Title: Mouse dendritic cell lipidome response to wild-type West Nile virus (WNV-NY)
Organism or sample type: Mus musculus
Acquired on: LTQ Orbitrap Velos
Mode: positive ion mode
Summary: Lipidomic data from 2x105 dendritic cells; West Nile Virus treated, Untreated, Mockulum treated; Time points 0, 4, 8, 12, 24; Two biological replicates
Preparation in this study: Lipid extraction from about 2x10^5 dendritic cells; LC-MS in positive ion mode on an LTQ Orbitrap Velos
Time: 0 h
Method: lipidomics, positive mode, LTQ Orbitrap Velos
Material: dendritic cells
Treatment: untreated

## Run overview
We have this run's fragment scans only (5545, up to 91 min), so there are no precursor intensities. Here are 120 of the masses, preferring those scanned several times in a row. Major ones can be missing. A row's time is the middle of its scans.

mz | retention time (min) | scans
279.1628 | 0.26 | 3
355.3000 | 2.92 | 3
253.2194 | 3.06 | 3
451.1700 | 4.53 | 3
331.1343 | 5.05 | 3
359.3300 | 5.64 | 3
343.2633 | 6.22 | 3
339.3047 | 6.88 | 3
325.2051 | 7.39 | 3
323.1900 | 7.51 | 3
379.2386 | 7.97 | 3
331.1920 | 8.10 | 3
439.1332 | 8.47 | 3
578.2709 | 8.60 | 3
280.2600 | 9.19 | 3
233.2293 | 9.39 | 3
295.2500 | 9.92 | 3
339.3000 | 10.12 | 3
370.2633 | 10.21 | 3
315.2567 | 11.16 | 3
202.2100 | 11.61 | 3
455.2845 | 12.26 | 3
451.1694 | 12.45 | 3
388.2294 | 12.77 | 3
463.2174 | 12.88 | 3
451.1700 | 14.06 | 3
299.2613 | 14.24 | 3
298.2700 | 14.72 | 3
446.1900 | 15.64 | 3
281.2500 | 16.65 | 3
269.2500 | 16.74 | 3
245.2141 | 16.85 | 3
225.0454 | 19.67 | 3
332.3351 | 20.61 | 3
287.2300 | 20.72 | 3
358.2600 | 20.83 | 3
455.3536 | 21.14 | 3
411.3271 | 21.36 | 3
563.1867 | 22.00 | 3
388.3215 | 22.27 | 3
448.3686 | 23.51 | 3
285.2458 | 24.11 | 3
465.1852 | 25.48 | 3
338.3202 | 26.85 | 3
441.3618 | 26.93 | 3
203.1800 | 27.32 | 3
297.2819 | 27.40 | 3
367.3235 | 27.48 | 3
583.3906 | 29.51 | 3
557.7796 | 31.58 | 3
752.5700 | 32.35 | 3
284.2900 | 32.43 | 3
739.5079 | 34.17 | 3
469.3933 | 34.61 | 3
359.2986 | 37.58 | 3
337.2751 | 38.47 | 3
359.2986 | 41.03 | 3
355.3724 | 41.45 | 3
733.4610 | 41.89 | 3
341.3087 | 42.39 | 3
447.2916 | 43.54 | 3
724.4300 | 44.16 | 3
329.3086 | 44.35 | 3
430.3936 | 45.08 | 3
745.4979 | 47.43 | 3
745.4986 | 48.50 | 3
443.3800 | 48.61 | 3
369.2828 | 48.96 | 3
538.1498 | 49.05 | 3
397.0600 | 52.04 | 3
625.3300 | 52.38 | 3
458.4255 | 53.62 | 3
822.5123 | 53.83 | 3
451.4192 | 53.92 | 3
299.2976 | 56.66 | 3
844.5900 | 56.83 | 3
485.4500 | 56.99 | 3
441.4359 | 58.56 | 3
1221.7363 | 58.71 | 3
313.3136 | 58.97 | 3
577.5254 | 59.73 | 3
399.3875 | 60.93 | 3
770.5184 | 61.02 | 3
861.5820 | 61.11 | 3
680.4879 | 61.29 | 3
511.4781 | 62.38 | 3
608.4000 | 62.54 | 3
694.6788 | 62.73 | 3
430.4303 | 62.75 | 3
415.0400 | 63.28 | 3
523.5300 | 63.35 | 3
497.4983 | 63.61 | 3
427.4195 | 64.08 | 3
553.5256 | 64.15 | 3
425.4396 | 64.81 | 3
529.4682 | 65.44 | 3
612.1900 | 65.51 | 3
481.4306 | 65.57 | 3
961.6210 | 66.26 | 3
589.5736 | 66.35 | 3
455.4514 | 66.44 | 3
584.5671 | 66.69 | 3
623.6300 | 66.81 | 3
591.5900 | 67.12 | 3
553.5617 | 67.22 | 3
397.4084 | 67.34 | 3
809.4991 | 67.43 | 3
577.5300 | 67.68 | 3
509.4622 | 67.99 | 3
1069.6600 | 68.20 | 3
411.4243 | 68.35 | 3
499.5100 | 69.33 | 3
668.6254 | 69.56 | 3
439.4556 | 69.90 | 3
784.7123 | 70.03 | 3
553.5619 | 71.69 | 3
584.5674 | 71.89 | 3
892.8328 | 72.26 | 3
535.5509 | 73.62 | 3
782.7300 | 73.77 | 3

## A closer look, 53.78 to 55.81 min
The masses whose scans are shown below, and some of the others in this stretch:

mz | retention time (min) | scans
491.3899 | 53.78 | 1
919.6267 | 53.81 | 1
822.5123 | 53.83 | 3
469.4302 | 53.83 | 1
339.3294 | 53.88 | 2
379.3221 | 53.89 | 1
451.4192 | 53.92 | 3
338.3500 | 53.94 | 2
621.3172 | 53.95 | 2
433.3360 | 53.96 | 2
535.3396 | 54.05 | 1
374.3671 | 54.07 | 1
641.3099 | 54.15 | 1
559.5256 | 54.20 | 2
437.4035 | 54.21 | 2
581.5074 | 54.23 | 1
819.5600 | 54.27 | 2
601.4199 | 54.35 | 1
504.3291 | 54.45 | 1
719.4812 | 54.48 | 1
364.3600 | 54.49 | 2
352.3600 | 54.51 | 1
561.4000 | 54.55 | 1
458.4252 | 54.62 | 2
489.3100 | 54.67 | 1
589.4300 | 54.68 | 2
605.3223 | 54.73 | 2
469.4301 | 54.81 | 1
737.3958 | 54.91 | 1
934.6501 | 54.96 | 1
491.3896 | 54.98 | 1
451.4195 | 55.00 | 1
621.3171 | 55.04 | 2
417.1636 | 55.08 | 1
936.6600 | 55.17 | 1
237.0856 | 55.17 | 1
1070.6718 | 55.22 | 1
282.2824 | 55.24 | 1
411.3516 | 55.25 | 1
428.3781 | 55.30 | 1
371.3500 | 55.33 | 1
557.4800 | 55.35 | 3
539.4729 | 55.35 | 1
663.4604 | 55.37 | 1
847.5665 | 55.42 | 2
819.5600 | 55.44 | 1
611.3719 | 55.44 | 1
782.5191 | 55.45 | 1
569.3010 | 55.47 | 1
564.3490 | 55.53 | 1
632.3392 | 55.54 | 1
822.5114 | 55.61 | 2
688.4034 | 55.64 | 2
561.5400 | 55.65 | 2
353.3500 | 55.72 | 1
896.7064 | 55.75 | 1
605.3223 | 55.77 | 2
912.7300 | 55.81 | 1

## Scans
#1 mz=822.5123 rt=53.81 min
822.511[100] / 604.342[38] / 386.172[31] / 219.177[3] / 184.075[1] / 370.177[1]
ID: Best ion formula, uncertain: C48H69N3NaO7+. Estimated probability 0.66.
Structure candidates for C48H69N3O7 [M+Na]+, most likely first: CC(C)(C)c1cc(Cn2c(=O)n(Cc3cc(C(C)(C)C)c(O)c(C(C)(C)C)c3)c(=O)n(Cc3cc(C(C)(C)C)c(O)c(C(C)(C)CO)c3)c2=O)cc(C(C)(C)C)c1O (in silico), p=0.06 | CC(C)(C)c1cc(Cn2c(=O)n(Cc3cc(C(C)(C)C)c(O)c(C(C)(C)C)c3)c(=O)n(Cc3cc(C(C)(C)C)c(O)c(C(C)(C)C)c3O)c2=O)cc(C(C)(C)C)c1O (in silico), p=0.05 | CC(C)(C)c1cc(Cn2c(=O)n(Cc3cc(C(C)(C)C)c(O)c(C(C)(C)C)c3)c(=O)n(C(O)c3cc(C(C)(C)C)c(O)c(C(C)(C)C)c3)c2=O)cc(C(C)(C)C)c1O (in silico), p=0.04 | none of these, p=0.85

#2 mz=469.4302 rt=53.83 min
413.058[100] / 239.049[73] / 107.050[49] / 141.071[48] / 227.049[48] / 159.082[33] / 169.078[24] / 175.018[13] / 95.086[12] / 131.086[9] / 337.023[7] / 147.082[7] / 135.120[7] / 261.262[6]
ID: Best ion formula, uncertain: C29H57O4+. Another ion of the same compound would help confirm this.

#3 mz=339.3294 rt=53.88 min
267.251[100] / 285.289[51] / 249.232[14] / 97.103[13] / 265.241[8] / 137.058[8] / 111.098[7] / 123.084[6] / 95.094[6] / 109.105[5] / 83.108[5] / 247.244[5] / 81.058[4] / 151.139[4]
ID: The ion is C22H43O2+. A better scan would help confirm this. Some main peaks are unassigned, so the spectrum may be mixed.

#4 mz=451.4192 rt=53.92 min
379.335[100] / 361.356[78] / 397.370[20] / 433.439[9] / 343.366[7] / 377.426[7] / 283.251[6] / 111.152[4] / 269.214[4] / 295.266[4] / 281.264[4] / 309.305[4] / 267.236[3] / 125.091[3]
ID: The ion is C29H55O3+. A better scan would help confirm this. Some main peaks are unassigned, so the spectrum may be mixed.

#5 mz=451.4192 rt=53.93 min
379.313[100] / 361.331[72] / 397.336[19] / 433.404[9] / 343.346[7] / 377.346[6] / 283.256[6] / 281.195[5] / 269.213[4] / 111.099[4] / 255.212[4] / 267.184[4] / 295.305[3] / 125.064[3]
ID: The ion is C29H55O3+. A better scan would help confirm this. Some main peaks are unassigned, so the spectrum may be mixed.

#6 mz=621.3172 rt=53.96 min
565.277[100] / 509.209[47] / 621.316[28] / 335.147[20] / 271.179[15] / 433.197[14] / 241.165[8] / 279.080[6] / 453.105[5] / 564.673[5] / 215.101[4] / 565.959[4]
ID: The ion is C33H51O7P2+. A better scan would help confirm this. Some main peaks are unassigned, so the spectrum may be mixed.

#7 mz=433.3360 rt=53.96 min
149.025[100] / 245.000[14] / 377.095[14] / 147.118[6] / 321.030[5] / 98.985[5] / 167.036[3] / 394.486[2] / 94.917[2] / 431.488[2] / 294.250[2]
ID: Best ion formula, uncertain: C27H45O4+. A better scan would help confirm this. Estimated probability 0.63.
Peak formulas, by exact mass: 147.118 C11H15+ | 149.025 C8H5O3+

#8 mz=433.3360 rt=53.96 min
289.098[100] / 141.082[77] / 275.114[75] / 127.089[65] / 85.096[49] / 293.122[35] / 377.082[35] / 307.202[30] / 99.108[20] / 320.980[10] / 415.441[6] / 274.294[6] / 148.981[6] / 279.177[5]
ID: Best ion formula, uncertain: C27H45O4+. A better scan would help confirm this. Some main peaks are unassigned, so the spectrum may be mixed.

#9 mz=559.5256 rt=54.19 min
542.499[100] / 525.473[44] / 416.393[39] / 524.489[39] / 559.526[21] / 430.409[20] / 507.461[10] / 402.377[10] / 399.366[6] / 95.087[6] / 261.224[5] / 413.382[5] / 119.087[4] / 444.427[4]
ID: Best ion formula, uncertain: C36H67N2O2+. Estimated probability 0.81.
Peak formulas, by exact mass: 95.087 C7H11+ | 119.087 C9H11+ | 261.224 C18H29O+ | 399.366 C28H47O+ (loss of C8H20N2O) | 402.377 C27H48NO+ (loss of C9H19NO) | 413.382 C29H49O+ (loss of C7H18N2O) | 416.393 C28H50NO+ (loss of C8H17NO) | 430.409 C29H52NO+ (loss of C7H15NO) | 444.427 C30H54NO+ (loss of C6H13NO) | 524.489 C36H62NO+ (loss of H2O + NH3) | 542.499 C36H64NO2+ (loss of NH3) | 559.526 C36H67N2O2+ (precursor)

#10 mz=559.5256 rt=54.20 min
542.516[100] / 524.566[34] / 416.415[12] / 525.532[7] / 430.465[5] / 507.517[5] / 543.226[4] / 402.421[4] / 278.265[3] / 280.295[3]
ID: Best ion formula, uncertain: C36H67N2O2+. A better scan would help confirm this.

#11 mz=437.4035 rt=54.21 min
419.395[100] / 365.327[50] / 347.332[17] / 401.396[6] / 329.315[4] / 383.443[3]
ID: The ion is C28H53O3+. A better scan would help confirm this. Estimated probability 0.94.
Peak formulas, by exact mass: 347.332 C24H43O+ (loss of C4H10O2) | 419.395 C28H51O2+ (loss of H2O)

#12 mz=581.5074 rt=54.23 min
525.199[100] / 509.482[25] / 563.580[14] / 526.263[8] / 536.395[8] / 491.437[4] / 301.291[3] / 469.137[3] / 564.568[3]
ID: Best ion formula, uncertain: C36H66N2NaO2+. Another ion of the same compound would help confirm this.

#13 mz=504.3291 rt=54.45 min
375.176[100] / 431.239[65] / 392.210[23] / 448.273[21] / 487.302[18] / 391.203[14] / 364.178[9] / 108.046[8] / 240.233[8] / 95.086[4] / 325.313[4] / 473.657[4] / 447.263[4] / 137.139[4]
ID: Best ion formula, uncertain: C29H47NO4P+. A better scan would help confirm this. Estimated probability 0.63.
Peak formulas, by exact mass: 95.086 C7H11+ | 240.233 C15H30NO+ | 375.176 C21H28O4P+ (loss of C8H19N) | 391.203 C22H32O4P+ (loss of C7H15N) | 431.239 C25H36O4P+ (loss of C4H11N) | 487.302 C29H44O4P+ (loss of NH3)
Structure candidates for C29H43O4P [M+NH4]+, most likely first: CC(C)(C)c1cc2c(c(C(C)(C)C)c1)OP(=O)(O)Oc1c(cc(C(C)(C)C)cc1C(C)(C)C)C2, p=0.33 | none of these, p=0.67

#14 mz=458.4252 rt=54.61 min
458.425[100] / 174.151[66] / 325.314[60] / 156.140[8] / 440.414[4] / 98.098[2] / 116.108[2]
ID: Ion C27H56NO4+, likely [M+H]+ of C27H55NO4; structure open. A better scan would help confirm this. Estimated probability 0.82.
Peak formulas, by exact mass: 156.140 C9H18NO+ | 174.151 C9H20NO2+ | 325.314 C21H41O2+ (loss of C6H15NO2) | 440.414 C27H54NO3+ (loss of H2O) | 458.425 C27H56NO4+ (precursor)

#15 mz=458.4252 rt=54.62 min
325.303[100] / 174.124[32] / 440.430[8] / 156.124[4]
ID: Ion C27H56NO4+, likely [M+H]+ of C27H55NO4; structure open. Estimated probability 0.83. Likely class: Fatty Acyls. A better scan would help confirm this.

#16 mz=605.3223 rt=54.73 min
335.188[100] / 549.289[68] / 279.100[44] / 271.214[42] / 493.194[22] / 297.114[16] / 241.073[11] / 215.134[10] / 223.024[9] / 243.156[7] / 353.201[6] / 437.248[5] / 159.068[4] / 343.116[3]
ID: The ion is C33H51O6P2+. A better scan would help confirm this.

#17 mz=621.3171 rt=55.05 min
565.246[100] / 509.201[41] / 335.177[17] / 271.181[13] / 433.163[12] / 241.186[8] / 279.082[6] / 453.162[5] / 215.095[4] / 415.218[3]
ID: The ion is C33H51O7P2+. A better scan would help confirm this.

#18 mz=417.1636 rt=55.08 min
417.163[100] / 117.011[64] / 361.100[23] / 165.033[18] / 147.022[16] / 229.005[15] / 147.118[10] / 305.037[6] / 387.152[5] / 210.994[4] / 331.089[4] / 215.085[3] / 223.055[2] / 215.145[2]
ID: Tentatively CC(C)(C)c1ccc(OP2OCC3(COP(O)OC3)CO2)c(C(C)(C)C)c1 or a related isomer (C19H30O6P2, [M+H]+). Estimated probability 0.52.
Peak formulas, by exact mass: 147.022 C5H8O3P+ | 147.118 C11H15+ | 215.085 C10H16O3P+ | 305.037 C11H15O6P2+ (loss of C8H16) | 331.089 C14H21O5P2+ (loss of C5H10O) | 361.100 C15H23O6P2+ (loss of C4H8) | 387.152 C18H29O5P2+ (loss of CH2O) | 417.163 C19H31O6P2+ (precursor)
Structure candidates for C19H30O6P2 [M+H]+, most likely first: CC(C)(C)c1ccc(OP2OCC3(COP(O)OC3)CO2)c(C(C)(C)C)c1, p=0.35 | CC(C)(C)c1cccc(C(C)(C)C)c1OP1OCC2(COP(O)OC2)CO1 (in silico), p=0.03 | none of these, p=0.62

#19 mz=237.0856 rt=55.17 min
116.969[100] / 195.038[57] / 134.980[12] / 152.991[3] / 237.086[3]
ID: Probably not a sample metabolite as such: calcium adduct ion, CaC8H21O3S+. A better scan would help confirm this. Estimated probability 0.88.

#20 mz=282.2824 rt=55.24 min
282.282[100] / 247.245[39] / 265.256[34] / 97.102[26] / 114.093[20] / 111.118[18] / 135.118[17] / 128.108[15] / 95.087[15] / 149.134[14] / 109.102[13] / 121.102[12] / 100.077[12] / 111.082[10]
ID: Probably FA 18:1 amide, C18H35NO, as [M+H]+. Estimated probability 0.75.
Peak formulas, by exact mass: 95.087 C7H11+ (loss of C11H25NO) | 97.102 C7H13+ (loss of C11H23NO) | 100.077 C5H10NO+ (loss of C13H26) | 109.102 C8H13+ (loss of C10H23NO) | 111.082 C7H11O+ (loss of C11H25N) | 111.118 C8H15+ (loss of C10H21NO) | 114.093 C6H12NO+ (loss of C12H24) | 121.102 C9H13+ | 128.108 C7H14NO+ (loss of C11H22) | 135.118 C10H15+ | 149.134 C11H17+ | 247.245 C18H31+ (loss of H2O + NH3) | 265.256 C18H33O+ (loss of NH3) | 282.282 C18H36NO+ (precursor)

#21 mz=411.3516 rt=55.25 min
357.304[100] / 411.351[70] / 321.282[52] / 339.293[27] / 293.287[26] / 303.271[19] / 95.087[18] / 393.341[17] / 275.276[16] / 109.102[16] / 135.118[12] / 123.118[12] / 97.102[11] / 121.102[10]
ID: Best ion formula, uncertain: C25H47O4+. Estimated probability 0.74.
Peak formulas, by exact mass: 95.087 C7H11+ | 97.102 C7H13+ | 109.102 C8H13+ | 121.102 C9H13+ | 123.118 C9H15+ | 135.118 C10H15+ | 275.276 C20H35+ (loss of C5H12O4) | 293.287 C20H37O+ (loss of C5H10O3) | 321.282 C21H37O2+ (loss of C4H10O2) | 339.293 C21H39O3+ (loss of C4H8O) | 357.304 C21H41O4+ (loss of C4H6) | 393.341 C25H45O3+ (loss of H2O) | 411.351 C25H47O4+ (precursor)

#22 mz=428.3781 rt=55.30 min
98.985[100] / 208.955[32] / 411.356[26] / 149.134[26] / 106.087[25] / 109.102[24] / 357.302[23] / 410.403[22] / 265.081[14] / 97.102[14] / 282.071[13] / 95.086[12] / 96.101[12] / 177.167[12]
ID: Best ion formula, uncertain: C25H50NO4+. Another ion of the same compound would help confirm this.

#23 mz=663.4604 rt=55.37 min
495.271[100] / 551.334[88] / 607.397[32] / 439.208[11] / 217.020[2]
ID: Likely Tris(2,4-di-tert-butylphenyl)phosphate, CC(C)(C)c1ccc(OP(=O)(Oc2ccc(C(C)(C)C)cc2C(C)(C)C)Oc2ccc(C(C)(C)C)cc2C(C)(C)C)c(C(C)(C)C)c1 (C42H63O4P, [M+H]+). Estimated probability 0.80. Likely class: Organic phosphoric acids and derivatives.
Peak formulas, by exact mass: 439.208 C26H32O4P+ | 495.271 C30H40O4P+ (loss of C12H24) | 551.334 C34H48O4P+ (loss of C8H16) | 607.397 C38H56O4P+ (loss of C4H8)
Structure candidates for C42H63O4P [M+H]+, most likely first: Tris(2,4-di-tert-butylphenyl)phosphate, CC(C)(C)c1ccc(OP(=O)(Oc2ccc(C(C)(C)C)cc2C(C)(C)C)Oc2ccc(C(C)(C)C)cc2C(C)(C)C)c(C(C)(C)C)c1, p=0.80 | tris(3,5-ditert-butylphenyl) phosphate, CC(C)(C)c1cc(OP(=O)(Oc2cc(C(C)(C)C)cc(C(C)(C)C)c2)Oc2cc(C(C)(C)C)cc(C(C)(C)C)c2)cc(C(C)(C)C)c1, p=0.04 | none of these, p=0.16

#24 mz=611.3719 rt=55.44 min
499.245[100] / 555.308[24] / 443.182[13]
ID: Best ion formula, uncertain: C40H52O3P+. Estimated probability 0.66.
Peak formulas, by exact mass: 443.182 C28H28O3P+ (loss of C12H24) | 499.245 C32H36O3P+ (loss of C8H16) | 555.308 C36H44O3P+ (loss of C4H8)
Structure candidates for C40H51O3P [M+H]+, most likely first: CC(C)(C)c1ccc(OP(Oc2ccc(-c3ccccc3)cc2)Oc2ccc(C(C)(C)C)cc2C(C)(C)C)c(C(C)(C)C)c1 (in silico), p=0.10 | none of these, p=0.90

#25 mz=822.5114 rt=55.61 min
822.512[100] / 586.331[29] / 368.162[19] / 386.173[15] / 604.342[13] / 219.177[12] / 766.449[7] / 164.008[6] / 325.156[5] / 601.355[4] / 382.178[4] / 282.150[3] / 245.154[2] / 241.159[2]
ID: Ion C48H69N3NaO7+, likely [M+Na]+ of C48H69N3O7; structure open. Estimated probability 0.89.
Peak formulas, by exact mass: 164.008 C4H3N3NaO3+ | 766.449 C44H61N3NaO7+ (loss of C4H8) | 822.512 C48H69N3NaO7+ (precursor)
Structure candidates for C48H69N3O7 [M+Na]+, most likely first: CC(C)(C)c1cc(Cn2c(=O)n(Cc3cc(C(C)(C)C)c(O)c(C(C)(C)C)c3)c(=O)n(Cc3cc(C(C)(C)C)c(O)c(C(C)(C)CO)c3)c2=O)cc(C(C)(C)C)c1O (in silico), p=0.07 | CC(C)(C)c1cc(Cn2c(=O)n(Cc3cc(C(C)(C)C)c(O)c(C(C)(C)C)c3)c(=O)n(C(O)c3cc(C(C)(C)C)c(O)c(C(C)(C)C)c3)c2=O)cc(C(C)(C)C)c1O (in silico), p=0.04 | CC(C)(C)c1cc(Cn2c(=O)n(Cc3cc(C(C)(C)C)c(O)c(C(C)(C)C)c3)c(=O)n(Cc3cc(C(C)(C)C)c(O)c(C(C)(C)C)c3O)c2=O)cc(C(C)(C)C)c1O (in silico), p=0.04 | none of these, p=0.85

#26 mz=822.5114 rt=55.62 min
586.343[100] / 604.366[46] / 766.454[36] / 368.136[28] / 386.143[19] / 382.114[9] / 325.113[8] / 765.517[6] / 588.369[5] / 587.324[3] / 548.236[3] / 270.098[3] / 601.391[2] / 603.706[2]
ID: Ion C48H69N3NaO7+, likely [M+Na]+ of C48H69N3O7; structure open. A better scan would help confirm this. Estimated probability 0.83.
Peak formulas, by exact mass: 586.343 C37H45N3NaO2+ | 766.454 C44H61N3NaO7+ (loss of C4H8)
Structure candidates for C48H69N3O7 [M+Na]+, most likely first: CC(C)(C)c1cc(Cn2c(=O)n(Cc3cc(C(C)(C)C)c(O)c(C(C)(C)C)c3)c(=O)n(Cc3cc(C(C)(C)C)c(O)c(C(C)(C)CO)c3)c2=O)cc(C(C)(C)C)c1O (in silico), p=0.05 | CC(C)(C)c1cc(Cn2c(=O)n(Cc3cc(C(C)(C)C)c(O)c(C(C)(C)C)c3)c(=O)n(C(O)c3cc(C(C)(C)C)c(O)c(C(C)(C)C)c3)c2=O)cc(C(C)(C)C)c1O (in silico), p=0.03 | CC(C)(C)c1cc(Cn2c(=O)n(Cc3cc(C(C)(C)C)c(O)c(C(C)(C)C)c3)c(=O)n(Cc3cc(C(C)(C)C)c(O)c(C(C)(C)C)c3O)c2=O)cc(C(C)(C)C)c1O (in silico), p=0.03 | none of these, p=0.89

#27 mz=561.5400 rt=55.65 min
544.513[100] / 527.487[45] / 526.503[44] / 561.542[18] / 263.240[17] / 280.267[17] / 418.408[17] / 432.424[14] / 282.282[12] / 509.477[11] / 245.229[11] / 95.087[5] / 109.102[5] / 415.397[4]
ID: Ion C36H69N2O2+, likely [M+H]+ of C36H68N2O2; structure open. Estimated probability 0.80.
Peak formulas, by exact mass: 95.087 C7H11+ | 109.102 C8H13+ | 245.229 C18H29+ | 263.240 C18H31O+ | 280.267 C18H34NO+ | 282.282 C18H36NO+ | 415.397 C29H51O+ (loss of C7H18N2O) | 418.408 C28H52NO+ (loss of C8H17NO) | 432.424 C29H54NO+ (loss of C7H15NO) | 526.503 C36H64NO+ (loss of H2O + NH3) | 544.513 C36H66NO2+ (loss of NH3) | 561.542 C36H69N2O2+ (precursor)

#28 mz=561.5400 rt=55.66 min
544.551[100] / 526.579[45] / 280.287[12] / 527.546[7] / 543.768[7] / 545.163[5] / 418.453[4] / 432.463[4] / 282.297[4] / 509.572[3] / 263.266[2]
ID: Best ion formula, uncertain: C36H69N2O2+. A better scan would help confirm this. Some main peaks are unassigned, so the spectrum may be mixed.

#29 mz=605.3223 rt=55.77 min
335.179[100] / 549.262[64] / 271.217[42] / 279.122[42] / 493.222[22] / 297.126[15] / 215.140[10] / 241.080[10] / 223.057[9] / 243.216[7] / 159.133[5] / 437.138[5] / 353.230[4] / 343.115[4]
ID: Likely Bis (2,4-di-tert-butylphenyl) pentaerythritol diphosphite, CC(C)(C)c1ccc(OP2OCC3(CO2)COP(Oc2ccc(C(C)(C)C)cc2C(C)(C)C)OC3)c(C(C)(C)C)c1 (C33H50O6P2, [M+H]+). Estimated probability 0.73. Likely class: Benzene and substituted derivatives. A better scan would help confirm this.
Peak formulas, by exact mass: 243.216 C18H27+ | 279.122 C22H15+ | 353.230 C20H34O3P+ | 437.138 C21H27O6P2+ (loss of C12H24) | 549.262 C29H43O6P2+ (loss of C4H8)
Structure candidates for C33H50O6P2 [M+H]+, most likely first: Bis (2,4-di-tert-butylphenyl) pentaerythritol diphosphite, CC(C)(C)c1ccc(OP2OCC3(CO2)COP(Oc2ccc(C(C)(C)C)cc2C(C)(C)C)OC3)c(C(C)(C)C)c1, p=0.73 | none of these, p=0.27

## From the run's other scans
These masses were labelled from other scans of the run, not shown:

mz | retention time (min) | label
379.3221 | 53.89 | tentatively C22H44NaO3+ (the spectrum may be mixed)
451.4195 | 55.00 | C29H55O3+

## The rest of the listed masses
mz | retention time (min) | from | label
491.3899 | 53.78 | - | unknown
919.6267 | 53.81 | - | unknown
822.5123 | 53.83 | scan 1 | tentatively C48H69N3NaO7+
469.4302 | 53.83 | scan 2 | tentatively C29H57O4+
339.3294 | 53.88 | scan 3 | probably C22H43O2+ (the spectrum may be mixed)
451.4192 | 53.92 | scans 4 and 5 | probably C29H55O3+ (the spectrum may be mixed)
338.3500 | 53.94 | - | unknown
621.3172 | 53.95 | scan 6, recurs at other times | probably C33H51O7P2+ (the spectrum may be mixed) (perhaps background, or a peak's tail)
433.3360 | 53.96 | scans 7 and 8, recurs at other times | tentatively C27H45O4+ (perhaps background, or a peak's tail)
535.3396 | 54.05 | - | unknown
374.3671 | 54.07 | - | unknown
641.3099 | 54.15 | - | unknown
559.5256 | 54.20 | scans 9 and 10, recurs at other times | tentatively C36H67N2O2+ (perhaps background, or a peak's tail)
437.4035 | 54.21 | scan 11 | probably C28H53O3+
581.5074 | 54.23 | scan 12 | tentatively C36H66N2NaO2+
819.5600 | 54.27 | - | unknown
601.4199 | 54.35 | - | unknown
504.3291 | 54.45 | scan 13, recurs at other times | tentatively C29H47NO4P+ (perhaps background, or a peak's tail)
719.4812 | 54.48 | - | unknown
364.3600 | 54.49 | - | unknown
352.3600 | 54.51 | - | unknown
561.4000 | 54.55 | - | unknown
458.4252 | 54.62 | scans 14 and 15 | probably C27H55NO4 [M+H]+
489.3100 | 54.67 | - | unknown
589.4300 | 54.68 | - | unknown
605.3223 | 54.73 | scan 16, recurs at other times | probably C33H51O6P2+ (perhaps background, or a peak's tail)
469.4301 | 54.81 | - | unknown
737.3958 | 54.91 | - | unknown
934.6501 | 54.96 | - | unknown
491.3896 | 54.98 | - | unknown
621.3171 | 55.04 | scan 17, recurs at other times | probably C33H51O7P2+ (perhaps background, or a peak's tail)
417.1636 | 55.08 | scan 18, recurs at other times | tentatively CC(C)(C)c1ccc(OP2OCC3(COP(O)OC3)CO2)c(C(C)(C)C)c1 or an isomer, C19H30O6P2 [M+H]+, usually a lab contaminant (perhaps background, or a peak's tail)
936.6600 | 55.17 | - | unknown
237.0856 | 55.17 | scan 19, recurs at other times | probably a calcium adduct ion (perhaps background, or a peak's tail)
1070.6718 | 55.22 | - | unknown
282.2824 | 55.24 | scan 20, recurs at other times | likely FA 18:1 amide, C18H35NO [M+H]+, usually a lab contaminant (perhaps background, or a peak's tail)
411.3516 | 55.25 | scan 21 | tentatively C25H47O4+
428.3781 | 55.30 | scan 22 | tentatively C25H50NO4+
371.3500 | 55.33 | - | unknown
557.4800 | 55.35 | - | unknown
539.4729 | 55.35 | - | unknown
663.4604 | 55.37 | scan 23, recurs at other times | likely Tris(2,4-di-tert-butylphenyl)phosphate, C42H63O4P [M+H]+, usually a lab contaminant (perhaps background, or a peak's tail)
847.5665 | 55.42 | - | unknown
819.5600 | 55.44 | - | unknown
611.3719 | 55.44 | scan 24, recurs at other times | tentatively C40H52O3P+ (perhaps background, or a peak's tail)
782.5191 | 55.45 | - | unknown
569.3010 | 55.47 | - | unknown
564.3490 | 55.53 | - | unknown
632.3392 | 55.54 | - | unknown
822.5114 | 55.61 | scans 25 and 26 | probably C48H69N3O7 [M+Na]+
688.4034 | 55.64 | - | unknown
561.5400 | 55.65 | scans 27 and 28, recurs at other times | probably C36H68N2O2 [M+H]+ (perhaps background, or a peak's tail)
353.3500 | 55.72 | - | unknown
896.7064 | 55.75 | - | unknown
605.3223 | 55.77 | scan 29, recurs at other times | likely Bis (2,4-di-tert-butylphenyl) pentaerythritol diphosphite, C33H50O6P2 [M+H]+, usually a lab contaminant (perhaps background, or a peak's tail)
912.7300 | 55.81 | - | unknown